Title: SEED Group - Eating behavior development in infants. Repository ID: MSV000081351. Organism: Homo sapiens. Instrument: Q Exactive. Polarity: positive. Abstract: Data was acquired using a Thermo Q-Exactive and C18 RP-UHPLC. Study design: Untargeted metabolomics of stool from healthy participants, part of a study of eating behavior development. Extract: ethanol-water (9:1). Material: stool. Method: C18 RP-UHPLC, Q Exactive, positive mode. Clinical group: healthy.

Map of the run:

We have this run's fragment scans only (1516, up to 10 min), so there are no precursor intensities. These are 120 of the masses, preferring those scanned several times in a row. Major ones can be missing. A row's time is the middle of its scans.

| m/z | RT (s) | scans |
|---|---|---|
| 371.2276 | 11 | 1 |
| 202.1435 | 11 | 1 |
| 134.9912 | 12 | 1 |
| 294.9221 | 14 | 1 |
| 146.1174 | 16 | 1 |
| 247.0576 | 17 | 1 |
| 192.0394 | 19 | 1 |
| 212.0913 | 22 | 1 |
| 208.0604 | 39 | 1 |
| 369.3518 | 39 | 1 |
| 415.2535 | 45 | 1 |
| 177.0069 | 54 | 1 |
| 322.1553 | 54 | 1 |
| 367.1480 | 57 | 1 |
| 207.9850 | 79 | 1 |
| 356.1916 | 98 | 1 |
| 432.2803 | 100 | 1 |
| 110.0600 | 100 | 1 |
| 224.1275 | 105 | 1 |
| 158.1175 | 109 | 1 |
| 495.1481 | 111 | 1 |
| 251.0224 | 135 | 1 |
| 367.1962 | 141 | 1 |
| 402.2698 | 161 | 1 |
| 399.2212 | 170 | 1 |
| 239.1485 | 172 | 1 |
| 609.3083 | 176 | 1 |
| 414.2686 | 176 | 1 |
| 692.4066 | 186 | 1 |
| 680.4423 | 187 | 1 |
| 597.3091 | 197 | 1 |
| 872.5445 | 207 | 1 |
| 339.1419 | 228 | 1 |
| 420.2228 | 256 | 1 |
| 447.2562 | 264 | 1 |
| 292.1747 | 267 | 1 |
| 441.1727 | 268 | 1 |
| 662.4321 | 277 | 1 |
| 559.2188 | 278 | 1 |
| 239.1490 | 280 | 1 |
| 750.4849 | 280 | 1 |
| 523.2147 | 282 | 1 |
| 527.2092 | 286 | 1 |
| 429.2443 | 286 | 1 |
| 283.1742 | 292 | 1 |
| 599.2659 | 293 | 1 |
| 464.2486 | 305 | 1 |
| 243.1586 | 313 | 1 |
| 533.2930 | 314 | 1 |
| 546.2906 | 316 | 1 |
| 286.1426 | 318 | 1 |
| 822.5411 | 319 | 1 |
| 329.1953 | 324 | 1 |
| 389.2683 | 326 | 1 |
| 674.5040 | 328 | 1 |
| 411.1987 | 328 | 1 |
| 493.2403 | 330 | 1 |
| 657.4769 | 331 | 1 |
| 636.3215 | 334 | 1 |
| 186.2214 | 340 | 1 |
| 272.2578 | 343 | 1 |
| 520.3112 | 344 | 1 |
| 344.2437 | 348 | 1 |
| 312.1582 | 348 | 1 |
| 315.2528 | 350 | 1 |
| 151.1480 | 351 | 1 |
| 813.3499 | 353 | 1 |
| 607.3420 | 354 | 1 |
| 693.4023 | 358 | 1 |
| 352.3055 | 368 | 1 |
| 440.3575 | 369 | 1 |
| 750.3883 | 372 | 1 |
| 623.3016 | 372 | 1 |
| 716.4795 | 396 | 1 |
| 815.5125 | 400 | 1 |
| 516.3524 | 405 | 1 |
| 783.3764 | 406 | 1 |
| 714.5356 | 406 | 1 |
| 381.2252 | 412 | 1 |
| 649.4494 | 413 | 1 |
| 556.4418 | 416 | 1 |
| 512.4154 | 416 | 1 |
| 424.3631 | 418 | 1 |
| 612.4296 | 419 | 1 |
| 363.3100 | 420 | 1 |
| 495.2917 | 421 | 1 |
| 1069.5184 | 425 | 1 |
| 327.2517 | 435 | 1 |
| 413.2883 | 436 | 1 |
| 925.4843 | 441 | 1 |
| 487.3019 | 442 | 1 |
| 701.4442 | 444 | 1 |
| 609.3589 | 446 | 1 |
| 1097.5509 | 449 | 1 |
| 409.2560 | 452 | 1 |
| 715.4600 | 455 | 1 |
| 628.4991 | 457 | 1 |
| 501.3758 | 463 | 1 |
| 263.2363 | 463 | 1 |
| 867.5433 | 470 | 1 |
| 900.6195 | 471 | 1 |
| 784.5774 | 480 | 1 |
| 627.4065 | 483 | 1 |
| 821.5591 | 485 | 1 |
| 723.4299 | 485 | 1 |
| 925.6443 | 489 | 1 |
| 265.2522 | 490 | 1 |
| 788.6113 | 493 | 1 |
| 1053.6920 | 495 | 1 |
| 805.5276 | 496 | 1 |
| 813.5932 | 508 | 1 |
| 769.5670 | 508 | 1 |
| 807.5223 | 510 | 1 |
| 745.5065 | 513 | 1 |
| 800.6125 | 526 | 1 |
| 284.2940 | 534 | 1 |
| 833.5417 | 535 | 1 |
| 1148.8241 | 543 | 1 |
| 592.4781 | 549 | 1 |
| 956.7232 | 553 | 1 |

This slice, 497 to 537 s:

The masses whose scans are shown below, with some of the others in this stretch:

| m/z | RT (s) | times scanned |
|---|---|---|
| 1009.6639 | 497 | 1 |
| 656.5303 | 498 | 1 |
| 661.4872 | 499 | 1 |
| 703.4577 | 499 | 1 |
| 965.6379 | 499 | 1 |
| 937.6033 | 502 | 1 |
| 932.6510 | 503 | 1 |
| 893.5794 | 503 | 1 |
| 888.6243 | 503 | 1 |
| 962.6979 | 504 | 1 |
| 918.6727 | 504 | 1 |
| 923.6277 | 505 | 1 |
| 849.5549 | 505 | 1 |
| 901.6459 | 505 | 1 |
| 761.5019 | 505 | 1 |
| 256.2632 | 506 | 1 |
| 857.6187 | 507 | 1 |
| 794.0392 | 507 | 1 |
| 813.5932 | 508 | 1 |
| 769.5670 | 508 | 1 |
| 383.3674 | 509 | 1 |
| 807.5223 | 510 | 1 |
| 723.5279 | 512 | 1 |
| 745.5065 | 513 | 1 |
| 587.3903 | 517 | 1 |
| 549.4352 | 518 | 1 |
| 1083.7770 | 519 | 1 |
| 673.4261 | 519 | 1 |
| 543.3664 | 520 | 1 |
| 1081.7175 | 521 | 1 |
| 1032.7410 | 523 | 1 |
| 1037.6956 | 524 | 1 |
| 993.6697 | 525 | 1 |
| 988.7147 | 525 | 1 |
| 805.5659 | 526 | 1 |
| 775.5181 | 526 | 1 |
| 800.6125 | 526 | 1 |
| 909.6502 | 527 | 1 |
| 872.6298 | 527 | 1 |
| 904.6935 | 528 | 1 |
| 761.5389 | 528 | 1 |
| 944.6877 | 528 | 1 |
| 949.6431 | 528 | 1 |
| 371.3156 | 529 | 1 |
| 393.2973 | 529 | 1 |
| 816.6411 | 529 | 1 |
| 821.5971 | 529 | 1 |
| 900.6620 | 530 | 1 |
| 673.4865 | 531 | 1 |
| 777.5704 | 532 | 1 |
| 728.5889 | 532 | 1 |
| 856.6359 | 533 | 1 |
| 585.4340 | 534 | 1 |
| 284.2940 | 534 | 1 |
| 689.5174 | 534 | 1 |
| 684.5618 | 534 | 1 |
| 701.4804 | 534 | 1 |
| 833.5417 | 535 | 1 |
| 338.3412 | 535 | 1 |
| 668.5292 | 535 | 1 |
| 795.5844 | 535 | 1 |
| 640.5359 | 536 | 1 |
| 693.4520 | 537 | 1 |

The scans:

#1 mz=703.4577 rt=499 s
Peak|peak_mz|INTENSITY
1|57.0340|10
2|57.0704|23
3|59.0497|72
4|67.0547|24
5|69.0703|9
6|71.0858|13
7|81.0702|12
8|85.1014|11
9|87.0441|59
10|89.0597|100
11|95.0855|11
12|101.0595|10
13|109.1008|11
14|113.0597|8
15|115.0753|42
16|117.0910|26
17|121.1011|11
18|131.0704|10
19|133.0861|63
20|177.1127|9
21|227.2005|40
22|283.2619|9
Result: Ion C35H68NaO12+, likely [M+Na]+ of C35H68O12; structure open. Another ion of the same compound would help confirm this.
Fragment ions:
283.2619: C18H35O2+
227.2005: C14H27O2+
177.1127: C8H17O4+
131.0704: C6H11O3+
121.1011: C9H13+
117.0910: C6H13O2+
115.0753: C6H11O2+
113.0597: C6H9O2+
109.1008: C8H13+
101.0595: C5H9O2+
95.0855: C7H11+
89.0597: C4H9O2+
87.0441: C4H7O2+
85.1014: C6H13+
81.0702: C6H9+
71.0858: C5H11+
69.0703: C5H9+
67.0547: C5H7+
59.0497: C3H7O+
57.0704: C4H9+
57.0340: C3H5O+

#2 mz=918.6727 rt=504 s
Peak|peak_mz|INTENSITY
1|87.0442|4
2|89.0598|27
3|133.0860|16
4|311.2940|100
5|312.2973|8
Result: Likely CCCCCCCCCCCCCCCCCC(=O)OCCOCCOCCOCCOCCOCCOCCOCCOCCOCCOCCOCCOCCOCCO or a close isomer (C46H92O16, [M+NH4]+). Likely class: Fatty Acyls.
Fragment ions:
311.2940: C20H39O2+
89.0598: C4H9O2+
87.0442: C4H7O2+

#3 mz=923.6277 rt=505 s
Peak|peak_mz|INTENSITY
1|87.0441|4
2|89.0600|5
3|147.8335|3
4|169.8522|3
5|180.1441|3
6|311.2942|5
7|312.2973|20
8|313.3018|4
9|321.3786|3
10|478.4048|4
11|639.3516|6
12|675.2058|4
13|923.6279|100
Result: Comes out with scan 2, and the two masses fit one molecule, C46H92O16, as [M+NH4]+ there and [M+Na]+ here. So this ion is probably C46H92NaO16+.

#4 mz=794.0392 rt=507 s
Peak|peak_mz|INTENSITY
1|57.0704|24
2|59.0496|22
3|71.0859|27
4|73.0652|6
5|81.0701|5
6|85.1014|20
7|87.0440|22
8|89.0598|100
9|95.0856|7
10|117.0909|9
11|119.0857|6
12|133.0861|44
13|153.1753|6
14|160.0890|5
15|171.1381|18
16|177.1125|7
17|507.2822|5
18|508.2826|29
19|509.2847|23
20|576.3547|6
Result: By mass alone: 171.1381 C10H19O2+, 119.0857 C9H11+, 95.0856 C7H11+, 89.0598 C4H9O2+, 87.0440 C4H7O2+, 85.1014 C6H13+, 81.0701 C6H9+, 73.0652 C4H9O+, 71.0859 C5H11+, 59.0496 C3H7O+, 57.0704 C4H9+. Commonly read as 89.0598 (polyethylene glycol unit), though other structures fit. No confident formula. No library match.

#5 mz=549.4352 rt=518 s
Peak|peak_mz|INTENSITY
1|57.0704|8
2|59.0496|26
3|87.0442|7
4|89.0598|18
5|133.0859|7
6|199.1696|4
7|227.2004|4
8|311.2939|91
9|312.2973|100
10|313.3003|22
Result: Ion formula probably C30H61O8+.
Chance of each structure for C30H60O8 [M+H]+:
38% CCCCCCCCCCCCCCCCCC(=O)OCCOCCOCCOCCOCCOCCO
62% none of these
Fragment ions:
311.2939: C20H39O2+
227.2004: C14H27O2+
199.1696: C12H23O2+
87.0442: C4H7O2+
59.0496: C3H7O+
57.0704: C4H9+

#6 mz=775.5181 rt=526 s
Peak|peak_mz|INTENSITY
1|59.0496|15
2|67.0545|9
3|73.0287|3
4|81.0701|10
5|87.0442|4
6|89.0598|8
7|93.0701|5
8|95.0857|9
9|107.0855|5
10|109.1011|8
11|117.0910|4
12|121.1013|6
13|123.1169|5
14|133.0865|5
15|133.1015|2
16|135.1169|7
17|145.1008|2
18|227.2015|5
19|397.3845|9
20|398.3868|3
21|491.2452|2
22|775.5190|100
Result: By mass alone: 145.1008 C11H13+, 135.1169 C10H15+, 123.1169 C9H15+, 121.1013 C9H13+, 117.0910 C6H13O2+, 109.1011 C8H13+, 107.0855 C8H11+, 95.0857 C7H11+, 93.0701 C7H9+, 89.0598 C4H9O2+, 87.0442 C4H7O2+, 81.0701 C6H9+, 73.0287 C3H5O2+, 67.0545 C5H7+, 59.0496 C3H7O+. Commonly read as 89.0598 (polyethylene glycol unit), though other structures fit. No confident formula. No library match.

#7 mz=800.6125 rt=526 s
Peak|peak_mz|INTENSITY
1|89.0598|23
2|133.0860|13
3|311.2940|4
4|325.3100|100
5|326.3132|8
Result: Ion C41H86NO13+, likely [M+NH4]+ of C41H82O13; structure open.
Fragment ions:
325.3100: C21H41O2+
311.2940: C20H39O2+
89.0598: C4H9O2+

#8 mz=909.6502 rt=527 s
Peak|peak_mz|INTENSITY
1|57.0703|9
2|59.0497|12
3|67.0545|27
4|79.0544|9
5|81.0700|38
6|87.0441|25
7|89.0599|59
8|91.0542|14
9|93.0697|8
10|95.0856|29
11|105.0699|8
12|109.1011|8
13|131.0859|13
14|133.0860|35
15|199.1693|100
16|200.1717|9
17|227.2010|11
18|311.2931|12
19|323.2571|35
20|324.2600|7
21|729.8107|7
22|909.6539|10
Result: Ion C46H94NaO15+, likely [M+Na]+ of C46H94O15; structure open. Likely class: Organooxygen compounds. Another ion of the same compound would help confirm this.
Fragment ions:
909.6539: C46H94NaO15+ precursor
311.2931: C20H39O2+
227.2010: C14H27O2+
199.1693: C12H23O2+
131.0859: C10H11+
109.1011: C8H13+
105.0699: C8H9+
95.0856: C7H11+
93.0697: C7H9+
91.0542: C7H7+
89.0599: C4H9O2+
87.0441: C4H7O2+
81.0700: C6H9+
79.0544: C6H7+
67.0545: C5H7+
59.0497: C3H7O+
57.0703: C4H9+

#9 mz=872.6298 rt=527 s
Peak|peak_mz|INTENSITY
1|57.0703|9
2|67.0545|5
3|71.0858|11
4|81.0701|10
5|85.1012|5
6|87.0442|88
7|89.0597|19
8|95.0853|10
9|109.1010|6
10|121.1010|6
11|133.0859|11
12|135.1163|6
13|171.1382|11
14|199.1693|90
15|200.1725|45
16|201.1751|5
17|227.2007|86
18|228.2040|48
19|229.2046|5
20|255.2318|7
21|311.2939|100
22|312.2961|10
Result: Ion formula probably C44H90NO15+.
Chance of each structure for C44H86O15 [M+NH4]+:
43% CCCCCCCCCCCCCCCCCC(=O)OCCOCCOCCOCCOCCOCCOCCOCCOCCOCCOCCOCCOC(C)=O
57% none of these
Fragment ions:
311.2939: C20H39O2+
255.2318: C16H31O2+
227.2007: C14H27O2+
199.1693: C12H23O2+
171.1382: C10H19O2+
135.1163: C10H15+
121.1010: C9H13+
109.1010: C8H13+
95.0853: C7H11+
89.0597: C4H9O2+
87.0442: C4H7O2+
85.1012: C6H13+
81.0701: C6H9+
71.0858: C5H11+
67.0545: C5H7+
57.0703: C4H9+

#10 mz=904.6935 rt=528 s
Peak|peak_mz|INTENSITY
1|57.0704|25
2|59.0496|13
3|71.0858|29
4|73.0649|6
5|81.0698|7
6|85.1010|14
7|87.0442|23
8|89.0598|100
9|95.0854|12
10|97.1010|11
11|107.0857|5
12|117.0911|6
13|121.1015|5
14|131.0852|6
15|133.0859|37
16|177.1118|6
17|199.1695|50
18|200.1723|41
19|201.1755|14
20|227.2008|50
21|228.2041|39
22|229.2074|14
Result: Comes out with scan 8, and the two masses fit one molecule, C46H94O15, as [M+Na]+ there and [M+NH4]+ here. The ion is then C46H98NO15+.
Chance of each structure for C46H94O15 [M+NH4]+:
40% CCCCCCCCCCCCCCCCCCOCCOCCOCCOCCOCCOCCOCCOCCOCCOCCOCCOCCOCCOCCO
60% none of these
Fragment ions:
227.2008: C14H27O2+
199.1695: C12H23O2+
177.1118: C8H17O4+
131.0852: C10H11+
121.1015: C9H13+
117.0911: C6H13O2+
107.0857: C8H11+
97.1010: C7H13+
95.0854: C7H11+
89.0598: C4H9O2+
87.0442: C4H7O2+
85.1010: C6H13+
81.0698: C6H9+
73.0649: C4H9O+
71.0858: C5H11+
59.0496: C3H7O+
57.0704: C4H9+

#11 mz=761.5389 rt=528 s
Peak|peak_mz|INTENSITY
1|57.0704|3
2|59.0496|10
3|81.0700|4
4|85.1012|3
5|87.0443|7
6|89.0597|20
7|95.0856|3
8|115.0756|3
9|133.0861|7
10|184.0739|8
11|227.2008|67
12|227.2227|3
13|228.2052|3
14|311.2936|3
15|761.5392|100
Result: By mass alone: 89.0597 C4H9O2+, 87.0443 C4H7O2+, 81.0700 C6H9+, 59.0496 C3H7O+. Commonly read as 89.0597 (polyethylene glycol unit), though other structures fit. No confident formula. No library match.

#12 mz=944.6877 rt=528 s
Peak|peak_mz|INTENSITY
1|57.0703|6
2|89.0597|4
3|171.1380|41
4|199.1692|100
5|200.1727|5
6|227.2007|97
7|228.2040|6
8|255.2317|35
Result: Ion C48H98NO16+, likely [M+NH4]+ of C48H94O16; structure open.
Chance of each structure for C48H94O16 [M+NH4]+:
11% CCCCCCCCCCCCCC(=O)OCCOCCOCCOCCOCCOCCOCCOCCOCCOCCOCCOCCOCCOC(=O)CCCCCCC (in silico)
10% CCCCCCCCCCCC(=O)OCCOCCOCCOCCOCCOCCOCCOCCOCCOCCOCCOCCOCCOC(=O)CCCCCCCCC (in silico)
79% none of these
Fragment ions:
255.2317: C16H31O2+
227.2007: C14H27O2+
199.1692: C12H23O2+
171.1380: C10H19O2+
89.0597: C4H9O2+
57.0703: C4H9+

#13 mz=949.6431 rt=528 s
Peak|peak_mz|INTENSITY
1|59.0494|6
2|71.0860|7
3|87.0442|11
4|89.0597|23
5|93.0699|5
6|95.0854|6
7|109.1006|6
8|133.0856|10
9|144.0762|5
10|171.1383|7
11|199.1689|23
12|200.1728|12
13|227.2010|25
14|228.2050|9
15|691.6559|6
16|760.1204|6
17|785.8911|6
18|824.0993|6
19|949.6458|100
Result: Comes out with scan 12, and together they fit one molecule, C48H94O16, as [M+NH4]+ there and [M+Na]+ here. The ion is then C48H94NaO16+.
Fragment ions:
949.6458: C48H94NaO16+ precursor
227.2010: C14H27O2+
199.1689: C12H23O2+
171.1383: C10H19O2+
109.1006: C8H13+
95.0854: C7H11+
93.0699: C7H9+
89.0597: C4H9O2+
87.0442: C4H7O2+
71.0860: C5H11+
59.0494: C3H7O+

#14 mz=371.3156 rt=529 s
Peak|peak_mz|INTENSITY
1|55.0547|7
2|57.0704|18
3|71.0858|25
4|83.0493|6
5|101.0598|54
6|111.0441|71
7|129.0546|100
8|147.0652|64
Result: C22H42O4, seen as [M+H]+. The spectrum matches Di(2-ethylhexyl) adipate, CCCCC(CC)COC(=O)CCCCC(=O)OCC(CC)CCCC (MSI level 2).
Fragment ions:
147.0652: C6H11O4+
129.0546: C6H9O3+
111.0441: C6H7O2+
101.0598: C5H9O2+
83.0493: C5H7O+
71.0858: C5H11+
57.0704: C4H9+
55.0547: C4H7+

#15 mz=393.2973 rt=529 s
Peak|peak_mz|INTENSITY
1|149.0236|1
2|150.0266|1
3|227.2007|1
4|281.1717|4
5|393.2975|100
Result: Elutes with scan 14, and the two masses fit one molecule, C22H42O4, as [M+H]+ there and [M+Na]+ here. Likely Di(2-ethylhexyl) adipate, CCCCC(CC)COC(=O)CCCCC(=O)OCC(CC)CCCC or a close isomer (C22H42O4, [M+Na]+). Likely class: Fatty Acyls.
Chance of each structure for C22H42O4 [M+Na]+:
48% Di(2-ethylhexyl) adipate, CCCCC(CC)COC(=O)CCCCC(=O)OCC(CC)CCCC
52% none of these
Fragment ions:
393.2975: C22H42NaO4+ precursor
281.1717: C14H26NaO4+
227.2007: C14H27O2+

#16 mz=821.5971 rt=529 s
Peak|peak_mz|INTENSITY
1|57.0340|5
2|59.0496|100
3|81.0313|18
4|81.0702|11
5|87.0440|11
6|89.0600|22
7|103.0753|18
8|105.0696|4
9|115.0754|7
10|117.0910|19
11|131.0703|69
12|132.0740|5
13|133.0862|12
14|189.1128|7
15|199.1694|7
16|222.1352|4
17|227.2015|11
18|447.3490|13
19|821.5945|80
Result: Ion C42H86NaO13+, likely [M+Na]+ of C42H86O13; structure open. Another ion of the same compound would help confirm this.
Fragment ions:
821.5945: C42H86NaO13+ precursor
447.3490: C28H47O4+
227.2015: C14H27O2+
199.1694: C12H23O2+
189.1128: C9H17O4+
131.0703: C6H11O3+
117.0910: C6H13O2+
115.0754: C6H11O2+
105.0696: C8H9+
103.0753: C5H11O2+
89.0600: C4H9O2+
87.0440: C4H7O2+
81.0702: C6H9+
81.0313: C3H6NaO+
59.0496: C3H7O+
57.0340: C3H5O+

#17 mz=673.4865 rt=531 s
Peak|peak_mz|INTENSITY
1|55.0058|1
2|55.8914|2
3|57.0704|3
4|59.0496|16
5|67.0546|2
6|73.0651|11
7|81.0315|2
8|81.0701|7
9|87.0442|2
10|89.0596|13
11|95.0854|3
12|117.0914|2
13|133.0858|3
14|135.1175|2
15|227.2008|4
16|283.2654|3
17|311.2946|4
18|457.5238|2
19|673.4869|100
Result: Tentatively CCCCCCCCCCCCCCCCCC(=O)OCCOCCOCCOCCOCCOCCOCCOCCOC or a related isomer (C35H70O10, [M+Na]+). Another ion of the same compound would help confirm this.
Fragment ions:
673.4869: C35H70NaO10+ precursor
311.2946: C20H39O2+
227.2008: C14H27O2+
135.1175: C10H15+
117.0914: C6H13O2+
95.0854: C7H11+
87.0442: C4H7O2+
81.0701: C6H9+
81.0315: C3H6NaO+
73.0651: C4H9O+
67.0546: C5H7+
59.0496: C3H7O+
57.0704: C4H9+

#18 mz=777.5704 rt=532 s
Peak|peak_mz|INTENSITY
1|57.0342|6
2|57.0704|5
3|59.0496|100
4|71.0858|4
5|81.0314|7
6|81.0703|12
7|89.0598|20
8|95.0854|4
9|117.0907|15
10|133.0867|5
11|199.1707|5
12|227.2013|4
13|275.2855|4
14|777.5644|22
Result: Ion C40H82NaO12+, likely [M+Na]+ of C40H82O12; structure open. Likely class: Organooxygen compounds. Another ion of the same compound would help confirm this.
Fragment ions:
777.5644: C40H82NaO12+ precursor
227.2013: C14H27O2+
117.0907: C6H13O2+
95.0854: C7H11+
89.0598: C4H9O2+
81.0703: C6H9+
81.0314: C3H6NaO+
71.0858: C5H11+
59.0496: C3H7O+
57.0704: C4H9+
57.0342: C3H5O+

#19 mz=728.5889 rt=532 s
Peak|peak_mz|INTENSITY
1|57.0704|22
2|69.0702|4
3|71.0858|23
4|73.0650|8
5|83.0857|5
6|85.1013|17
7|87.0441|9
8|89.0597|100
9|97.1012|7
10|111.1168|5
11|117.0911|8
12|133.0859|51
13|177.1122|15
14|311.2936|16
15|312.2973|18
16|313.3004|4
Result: Tentatively CCCCCCCCCCCCCCCCCCOCCOCCOCCOCCOCCOCCOCCOCCOCCOCCO or a related isomer (C38H78O11, [M+NH4]+). Likely class: Organooxygen compounds.
Fragment ions:
311.2936: C20H39O2+
117.0911: C6H13O2+
111.1168: C8H15+
97.1012: C7H13+
87.0441: C4H7O2+
85.1013: C6H13+
83.0857: C6H11+
73.0650: C4H9O+
71.0858: C5H11+
69.0702: C5H9+
57.0704: C4H9+

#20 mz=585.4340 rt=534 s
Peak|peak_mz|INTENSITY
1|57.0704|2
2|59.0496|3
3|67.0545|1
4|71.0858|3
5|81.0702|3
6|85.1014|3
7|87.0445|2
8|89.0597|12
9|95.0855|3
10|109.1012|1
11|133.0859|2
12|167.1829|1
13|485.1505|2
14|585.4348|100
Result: Ion C31H62NaO8+, likely [M+Na]+ of C31H62O8; structure open. This scan alone may not settle the call.
Chance of each structure for C31H62O8 [M+Na]+:
35% CCCCCCCCCCCC(=O)OCCOCCOCCOCCOCCOCCOCCCCCCC
65% none of these
Fragment ions:
585.4348: C31H62NaO8+ precursor
109.1012: C8H13+
95.0855: C7H11+
87.0445: C4H7O2+
85.1014: C6H13+
81.0702: C6H9+
71.0858: C5H11+
67.0545: C5H7+
59.0496: C3H7O+
57.0704: C4H9+

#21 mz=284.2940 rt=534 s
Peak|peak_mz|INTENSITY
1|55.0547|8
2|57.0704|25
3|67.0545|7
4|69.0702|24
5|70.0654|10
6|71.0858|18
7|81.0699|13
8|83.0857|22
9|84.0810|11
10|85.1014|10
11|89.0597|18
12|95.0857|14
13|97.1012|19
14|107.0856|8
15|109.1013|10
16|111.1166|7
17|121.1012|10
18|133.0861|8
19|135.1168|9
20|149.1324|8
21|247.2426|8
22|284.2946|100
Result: Ion C18H38NO+, likely [M+H]+ of C18H37NO; structure open.
Fragment ions:
284.2946: C18H38NO+ precursor
149.1324: C11H17+
135.1168: C10H15+
121.1012: C9H13+
111.1166: C8H15+
109.1013: C8H13+
107.0856: C8H11+
97.1012: C7H13+
95.0857: C7H11+
85.1014: C6H13+
84.0810: C5H10N+
83.0857: C6H11+
81.0699: C6H9+
71.0858: C5H11+
70.0654: C4H8N+
69.0702: C5H9+
67.0545: C5H7+
57.0704: C4H9+
55.0547: C4H7+

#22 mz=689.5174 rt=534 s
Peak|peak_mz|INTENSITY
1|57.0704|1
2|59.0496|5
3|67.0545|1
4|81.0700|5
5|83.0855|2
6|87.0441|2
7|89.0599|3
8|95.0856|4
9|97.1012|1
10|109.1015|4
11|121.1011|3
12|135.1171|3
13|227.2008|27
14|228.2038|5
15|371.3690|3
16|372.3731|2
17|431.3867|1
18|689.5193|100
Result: Tentatively CCCCCCCCCCCCOCC(C)OCC(C)OCC(C)OCC(C)OCC(C)OCC(C)OCCOCCOCCO or a related isomer (C36H74O10, [M+Na]+). Likely class: Organooxygen compounds. Another ion of the same compound would help confirm this.
Fragment ions:
689.5193: C36H74NaO10+ precursor
371.3690: C27H47+
227.2008: C14H27O2+
135.1171: C10H15+
121.1011: C9H13+
109.1015: C8H13+
97.1012: C7H13+
95.0856: C7H11+
87.0441: C4H7O2+
83.0855: C6H11+
81.0700: C6H9+
67.0545: C5H7+
59.0496: C3H7O+
57.0704: C4H9+

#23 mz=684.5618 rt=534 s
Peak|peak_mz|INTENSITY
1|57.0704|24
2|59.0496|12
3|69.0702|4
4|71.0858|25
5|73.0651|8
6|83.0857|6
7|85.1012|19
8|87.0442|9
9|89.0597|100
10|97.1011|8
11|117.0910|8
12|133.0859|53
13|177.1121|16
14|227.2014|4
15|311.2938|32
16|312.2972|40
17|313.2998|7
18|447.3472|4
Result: Comes out with scan 22, and the two masses fit one molecule, C36H74O10, as [M+Na]+ there and [M+NH4]+ here. So this ion is probably C36H78NO10+.
Fragment ions:
311.2938: C20H39O2+
227.2014: C14H27O2+
117.0910: C6H13O2+
97.1011: C7H13+
87.0442: C4H7O2+
85.1012: C6H13+
83.0857: C6H11+
73.0651: C4H9O+
71.0858: C5H11+
69.0702: C5H9+
59.0496: C3H7O+
57.0704: C4H9+

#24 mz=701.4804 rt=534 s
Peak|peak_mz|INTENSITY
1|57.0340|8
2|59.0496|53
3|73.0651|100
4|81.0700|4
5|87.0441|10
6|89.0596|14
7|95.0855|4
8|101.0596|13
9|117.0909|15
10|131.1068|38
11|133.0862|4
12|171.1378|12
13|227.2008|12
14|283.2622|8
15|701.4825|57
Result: Ion C36H70NaO11+, likely [M+Na]+ of C36H70O11; structure open. Another ion of the same compound would help confirm this.
Fragment ions:
701.4825: C36H70NaO11+ precursor
283.2622: C18H35O2+
227.2008: C14H27O2+
171.1378: C10H19O2+
131.1068: C7H15O2+
117.0909: C6H13O2+
101.0596: C5H9O2+
95.0855: C7H11+
89.0596: C4H9O2+
87.0441: C4H7O2+
81.0700: C6H9+
73.0651: C4H9O+
59.0496: C3H7O+
57.0340: C3H5O+

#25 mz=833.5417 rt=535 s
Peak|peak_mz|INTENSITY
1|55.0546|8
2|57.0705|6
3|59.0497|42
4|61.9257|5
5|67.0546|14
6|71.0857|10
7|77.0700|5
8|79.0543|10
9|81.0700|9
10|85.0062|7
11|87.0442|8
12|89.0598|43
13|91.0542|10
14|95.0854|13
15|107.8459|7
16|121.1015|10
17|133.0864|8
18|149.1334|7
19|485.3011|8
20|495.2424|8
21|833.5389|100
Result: By mass alone: 121.1015 C9H13+, 95.0854 C7H11+, 91.0542 C7H7+, 89.0598 C4H9O2+, 87.0442 C4H7O2+, 81.0700 C6H9+, 79.0543 C6H7+, 71.0857 C5H11+, 67.0546 C5H7+, 59.0497 C3H7O+, 57.0705 C4H9+, 55.0546 C4H7+. Commonly read as 91.0542 (benzyl or tropylium), 89.0598 (polyethylene glycol unit), though other structures fit. No confident formula. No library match.

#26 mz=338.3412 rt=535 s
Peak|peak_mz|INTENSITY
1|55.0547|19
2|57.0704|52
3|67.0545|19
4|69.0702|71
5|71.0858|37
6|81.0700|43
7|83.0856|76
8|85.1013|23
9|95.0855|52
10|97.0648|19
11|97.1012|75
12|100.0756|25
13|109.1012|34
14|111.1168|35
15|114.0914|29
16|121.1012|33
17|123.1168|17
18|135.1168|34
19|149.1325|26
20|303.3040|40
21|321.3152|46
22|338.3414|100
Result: Ion C22H44NO+, likely [M+H]+ of C22H43NO; structure open.
Fragment ions:
338.3414: C22H44NO+ precursor
321.3152: C22H41O+ (NH3 lost)
303.3040: C22H39+ (H2O + NH3 lost)
149.1325: C11H17+
135.1168: C10H15+
123.1168: C9H15+
121.1012: C9H13+
114.0914: C6H12NO+
111.1168: C8H15+
109.1012: C8H13+
100.0756: C5H10NO+
97.1012: C7H13+
97.0648: C6H9O+
95.0855: C7H11+
85.1013: C6H13+
83.0856: C6H11+
81.0700: C6H9+
71.0858: C5H11+
69.0702: C5H9+
67.0545: C5H7+
57.0704: C4H9+
55.0547: C4H7+

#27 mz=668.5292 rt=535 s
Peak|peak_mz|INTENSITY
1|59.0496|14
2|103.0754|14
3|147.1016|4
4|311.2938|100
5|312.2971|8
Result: Elutes with scan 17, and together they fit one molecule, C35H70O10, as [M+Na]+ there and [M+NH4]+ here. Likely CCCCCCCCCCCCCCCCCC(=O)OCCOCCOCCOCCOCCOCCOCCOCCOC or a close isomer (C35H70O10, [M+NH4]+).
Fragment ions:
311.2938: C20H39O2+
147.1016: C7H15O3+
103.0754: C5H11O2+
59.0496: C3H7O+

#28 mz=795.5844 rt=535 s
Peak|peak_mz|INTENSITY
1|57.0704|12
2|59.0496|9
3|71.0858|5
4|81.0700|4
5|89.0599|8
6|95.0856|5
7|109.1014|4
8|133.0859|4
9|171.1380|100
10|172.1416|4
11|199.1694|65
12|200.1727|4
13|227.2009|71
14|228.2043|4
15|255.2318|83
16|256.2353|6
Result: Ion formula probably C42H83O13+.
Chance of each structure for C42H82O13 [M+H]+:
22% CCCCCCCCCCCCCC(=O)OCCOCCOCCOCCOCCOCCOCCOCCOCCOCCOC(=O)CCCCCCC (in silico)
78% none of these
Fragment ions:
255.2318: C16H31O2+
227.2009: C14H27O2+
199.1694: C12H23O2+
171.1380: C10H19O2+
109.1014: C8H13+
95.0856: C7H11+
89.0599: C4H9O2+
81.0700: C6H9+
71.0858: C5H11+
59.0496: C3H7O+
57.0704: C4H9+

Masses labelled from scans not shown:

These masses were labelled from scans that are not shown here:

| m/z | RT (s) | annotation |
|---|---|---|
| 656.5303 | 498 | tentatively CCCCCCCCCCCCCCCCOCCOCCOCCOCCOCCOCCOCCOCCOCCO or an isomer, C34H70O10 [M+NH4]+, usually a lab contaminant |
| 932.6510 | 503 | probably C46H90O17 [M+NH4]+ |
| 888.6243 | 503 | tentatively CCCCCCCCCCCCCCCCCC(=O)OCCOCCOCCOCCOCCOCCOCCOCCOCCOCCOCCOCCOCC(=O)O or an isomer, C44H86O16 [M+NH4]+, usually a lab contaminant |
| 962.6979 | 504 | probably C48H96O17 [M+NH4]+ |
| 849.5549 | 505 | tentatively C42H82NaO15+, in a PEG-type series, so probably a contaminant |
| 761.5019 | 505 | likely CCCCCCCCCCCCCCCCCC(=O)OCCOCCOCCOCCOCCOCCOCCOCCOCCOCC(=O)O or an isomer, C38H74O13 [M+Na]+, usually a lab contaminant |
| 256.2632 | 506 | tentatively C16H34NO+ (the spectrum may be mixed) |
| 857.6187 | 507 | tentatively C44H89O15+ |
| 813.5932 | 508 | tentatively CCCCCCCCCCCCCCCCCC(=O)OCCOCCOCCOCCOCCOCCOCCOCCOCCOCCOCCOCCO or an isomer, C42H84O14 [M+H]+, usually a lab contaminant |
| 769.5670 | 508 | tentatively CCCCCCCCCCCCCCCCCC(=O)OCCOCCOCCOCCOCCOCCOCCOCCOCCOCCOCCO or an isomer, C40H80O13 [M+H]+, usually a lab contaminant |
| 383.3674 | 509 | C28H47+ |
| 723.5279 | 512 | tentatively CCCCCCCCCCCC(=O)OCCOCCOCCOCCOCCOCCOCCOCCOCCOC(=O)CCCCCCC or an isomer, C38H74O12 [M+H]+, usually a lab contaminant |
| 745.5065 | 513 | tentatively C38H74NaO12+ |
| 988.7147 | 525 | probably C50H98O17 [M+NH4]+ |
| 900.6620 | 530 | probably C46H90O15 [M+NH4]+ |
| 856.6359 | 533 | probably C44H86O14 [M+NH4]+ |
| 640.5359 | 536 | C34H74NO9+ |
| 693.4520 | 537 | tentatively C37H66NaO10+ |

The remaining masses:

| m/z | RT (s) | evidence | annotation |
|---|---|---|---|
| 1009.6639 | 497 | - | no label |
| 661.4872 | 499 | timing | probably [M+Na]+ of the molecule that gives 656.5303 (tentatively CCCCCCCCCCCCCCCCOCCOCCOCCOCCOCCOCCOCCOCCOCCO or an isomer), usually a lab contaminant |
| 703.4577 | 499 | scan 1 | probably C35H68O12 [M+Na]+ |
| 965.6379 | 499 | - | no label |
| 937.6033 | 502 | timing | probably [M+Na]+ of the molecule that gives 932.6510 (C46H90O17) |
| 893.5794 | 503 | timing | probably [M+Na]+ of the molecule that gives 888.6243 (C44H86O16), usually a lab contaminant |
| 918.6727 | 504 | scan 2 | likely CCCCCCCCCCCCCCCCCC(=O)OCCOCCOCCOCCOCCOCCOCCOCCOCCOCCOCCOCCOCCOCCO or an isomer, C46H92O16 [M+NH4]+, usually a lab contaminant |
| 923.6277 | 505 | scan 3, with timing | probably [M+Na]+ of the molecule that gives 918.6727 (C46H92O16), usually a lab contaminant |
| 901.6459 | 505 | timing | probably [M+H]+ of the molecule that gives 918.6727 (C46H92O16), usually a lab contaminant |
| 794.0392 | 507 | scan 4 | no label |
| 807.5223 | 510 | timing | probably [M+K]+ of the molecule that gives 769.5670 (C40H80O13), usually a lab contaminant |
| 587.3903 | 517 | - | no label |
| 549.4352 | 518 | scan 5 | tentatively C30H61O8+ |
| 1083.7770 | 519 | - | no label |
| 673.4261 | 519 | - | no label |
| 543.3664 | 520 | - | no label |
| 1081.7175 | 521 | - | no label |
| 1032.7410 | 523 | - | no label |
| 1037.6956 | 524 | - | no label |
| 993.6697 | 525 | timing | probably [M+Na]+ of the molecule that gives 988.7147 (C50H98O17) |
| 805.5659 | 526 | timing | probably [M+Na]+ of the molecule that gives 800.6125 (C41H82O13) |
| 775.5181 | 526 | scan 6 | no label |
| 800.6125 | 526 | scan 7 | probably C41H82O13 [M+NH4]+ |
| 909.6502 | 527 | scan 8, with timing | probably [M+Na]+ of the molecule that gives 904.6935 (C46H94O15) |
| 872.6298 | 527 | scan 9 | tentatively C44H90NO15+ |
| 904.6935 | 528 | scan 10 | probably C46H94O15 [M+NH4]+ |
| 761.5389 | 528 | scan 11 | no label |
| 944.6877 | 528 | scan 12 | probably C48H94O16 [M+NH4]+ |
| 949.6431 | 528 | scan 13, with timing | probably [M+Na]+ of the molecule that gives 944.6877 (C48H94O16) |
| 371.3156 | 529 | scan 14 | putatively Di(2-ethylhexyl) adipate, C22H42O4 [M+H]+, usually a lab contaminant |
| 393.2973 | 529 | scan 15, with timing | probably [M+Na]+ of the molecule that gives 371.3156 (putatively Di(2-ethylhexyl) adipate), usually a lab contaminant |
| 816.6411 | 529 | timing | probably [M+NH4]+ of the molecule that gives 821.5971 (C42H86O13) |
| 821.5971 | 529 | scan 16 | probably C42H86O13 [M+Na]+ |
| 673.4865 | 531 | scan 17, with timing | probably [M+Na]+ of the molecule that gives 668.5292 (C35H70O10), usually a lab contaminant |
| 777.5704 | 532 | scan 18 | probably C40H82O12 [M+Na]+ |
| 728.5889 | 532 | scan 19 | tentatively CCCCCCCCCCCCCCCCCCOCCOCCOCCOCCOCCOCCOCCOCCOCCOCCO or an isomer, C38H78O11 [M+NH4]+, usually a lab contaminant |
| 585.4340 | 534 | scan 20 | probably C31H62O8 [M+Na]+ |
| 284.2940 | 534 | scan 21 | probably C18H37NO [M+H]+ |
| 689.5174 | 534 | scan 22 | tentatively CCCCCCCCCCCCOCC(C)OCC(C)OCC(C)OCC(C)OCC(C)OCC(C)OCCOCCOCCO or an isomer, C36H74O10 [M+Na]+, usually a lab contaminant |
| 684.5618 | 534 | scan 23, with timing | probably [M+NH4]+ of the molecule that gives 689.5174 (C36H74O10), usually a lab contaminant |
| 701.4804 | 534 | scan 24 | probably C36H70O11 [M+Na]+ |
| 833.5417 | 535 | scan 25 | no label |
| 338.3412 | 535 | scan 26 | probably C22H43NO [M+H]+ |
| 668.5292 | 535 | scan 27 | likely CCCCCCCCCCCCCCCCCC(=O)OCCOCCOCCOCCOCCOCCOCCOCCOC or an isomer, C35H70O10 [M+NH4]+, usually a lab contaminant |
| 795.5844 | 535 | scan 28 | tentatively C42H83O13+ |

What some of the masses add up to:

- At 498 s, 2 masses probably come from one molecule, tentatively CCCCCCCCCCCCCCCCOCCOCCOCCOCCOCCOCCOCCOCCOCCO or an isomer (C34H70O10), usually a lab contaminant: 656.5303 [M+NH4]+ and 661.4872 [M+Na]+.
- At 503 s, 2 masses probably come from one molecule, C46H90O17: 932.6510 [M+NH4]+ and 937.6033 [M+Na]+.
- At 503 s, 2 masses probably come from one molecule, tentatively CCCCCCCCCCCCCCCCCC(=O)OCCOCCOCCOCCOCCOCCOCCOCCOCCOCCOCCOCCOCC(=O)O or an isomer (C44H86O16), usually a lab contaminant: 888.6243 [M+NH4]+ and 893.5794 [M+Na]+.
- At 504 s, 3 masses probably come from one molecule, likely CCCCCCCCCCCCCCCCCC(=O)OCCOCCOCCOCCOCCOCCOCCOCCOCCOCCOCCOCCOCCOCCO or an isomer (C46H92O16), usually a lab contaminant: 918.6727 [M+NH4]+, 901.6459 [M+H]+ and 923.6277 [M+Na]+.
- At 508 s, 2 masses probably come from one molecule, tentatively CCCCCCCCCCCCCCCCCC(=O)OCCOCCOCCOCCOCCOCCOCCOCCOCCOCCOCCO or an isomer (C40H80O13), usually a lab contaminant: 769.5670 [M+H]+ and 807.5223 [M+K]+.
- At 525 s, 2 masses probably come from one molecule, C50H98O17: 988.7147 [M+NH4]+ and 993.6697 [M+Na]+.
- At 526 s, 2 masses probably come from one molecule, C41H82O13: 800.6125 [M+NH4]+ and 805.5659 [M+Na]+.
- At 528 s, 2 masses probably come from one molecule, C46H94O15: 904.6935 [M+NH4]+ and 909.6502 [M+Na]+.
- At 528 s, 2 masses probably come from one molecule, C48H94O16: 944.6877 [M+NH4]+ and 949.6431 [M+Na]+.
- At 529 s, 2 masses probably come from one molecule, putatively Di(2-ethylhexyl) adipate (C22H42O4), usually a lab contaminant: 371.3156 [M+H]+ and 393.2973 [M+Na]+.
- At 529 s, 2 masses probably come from one molecule, C42H86O13: 821.5971 [M+Na]+ and 816.6411 [M+NH4]+.
- At 534 s, 2 masses probably come from one molecule, tentatively CCCCCCCCCCCCOCC(C)OCC(C)OCC(C)OCC(C)OCC(C)OCC(C)OCCOCCOCCO or an isomer (C36H74O10), usually a lab contaminant: 689.5174 [M+Na]+ and 684.5618 [M+NH4]+.
- At 535 s, 2 masses probably come from one molecule, likely CCCCCCCCCCCCCCCCCC(=O)OCCOCCOCCOCCOCCOCCOCCOCCOC or an isomer (C35H70O10), usually a lab contaminant: 668.5292 [M+NH4]+ and 673.4865 [M+Na]+.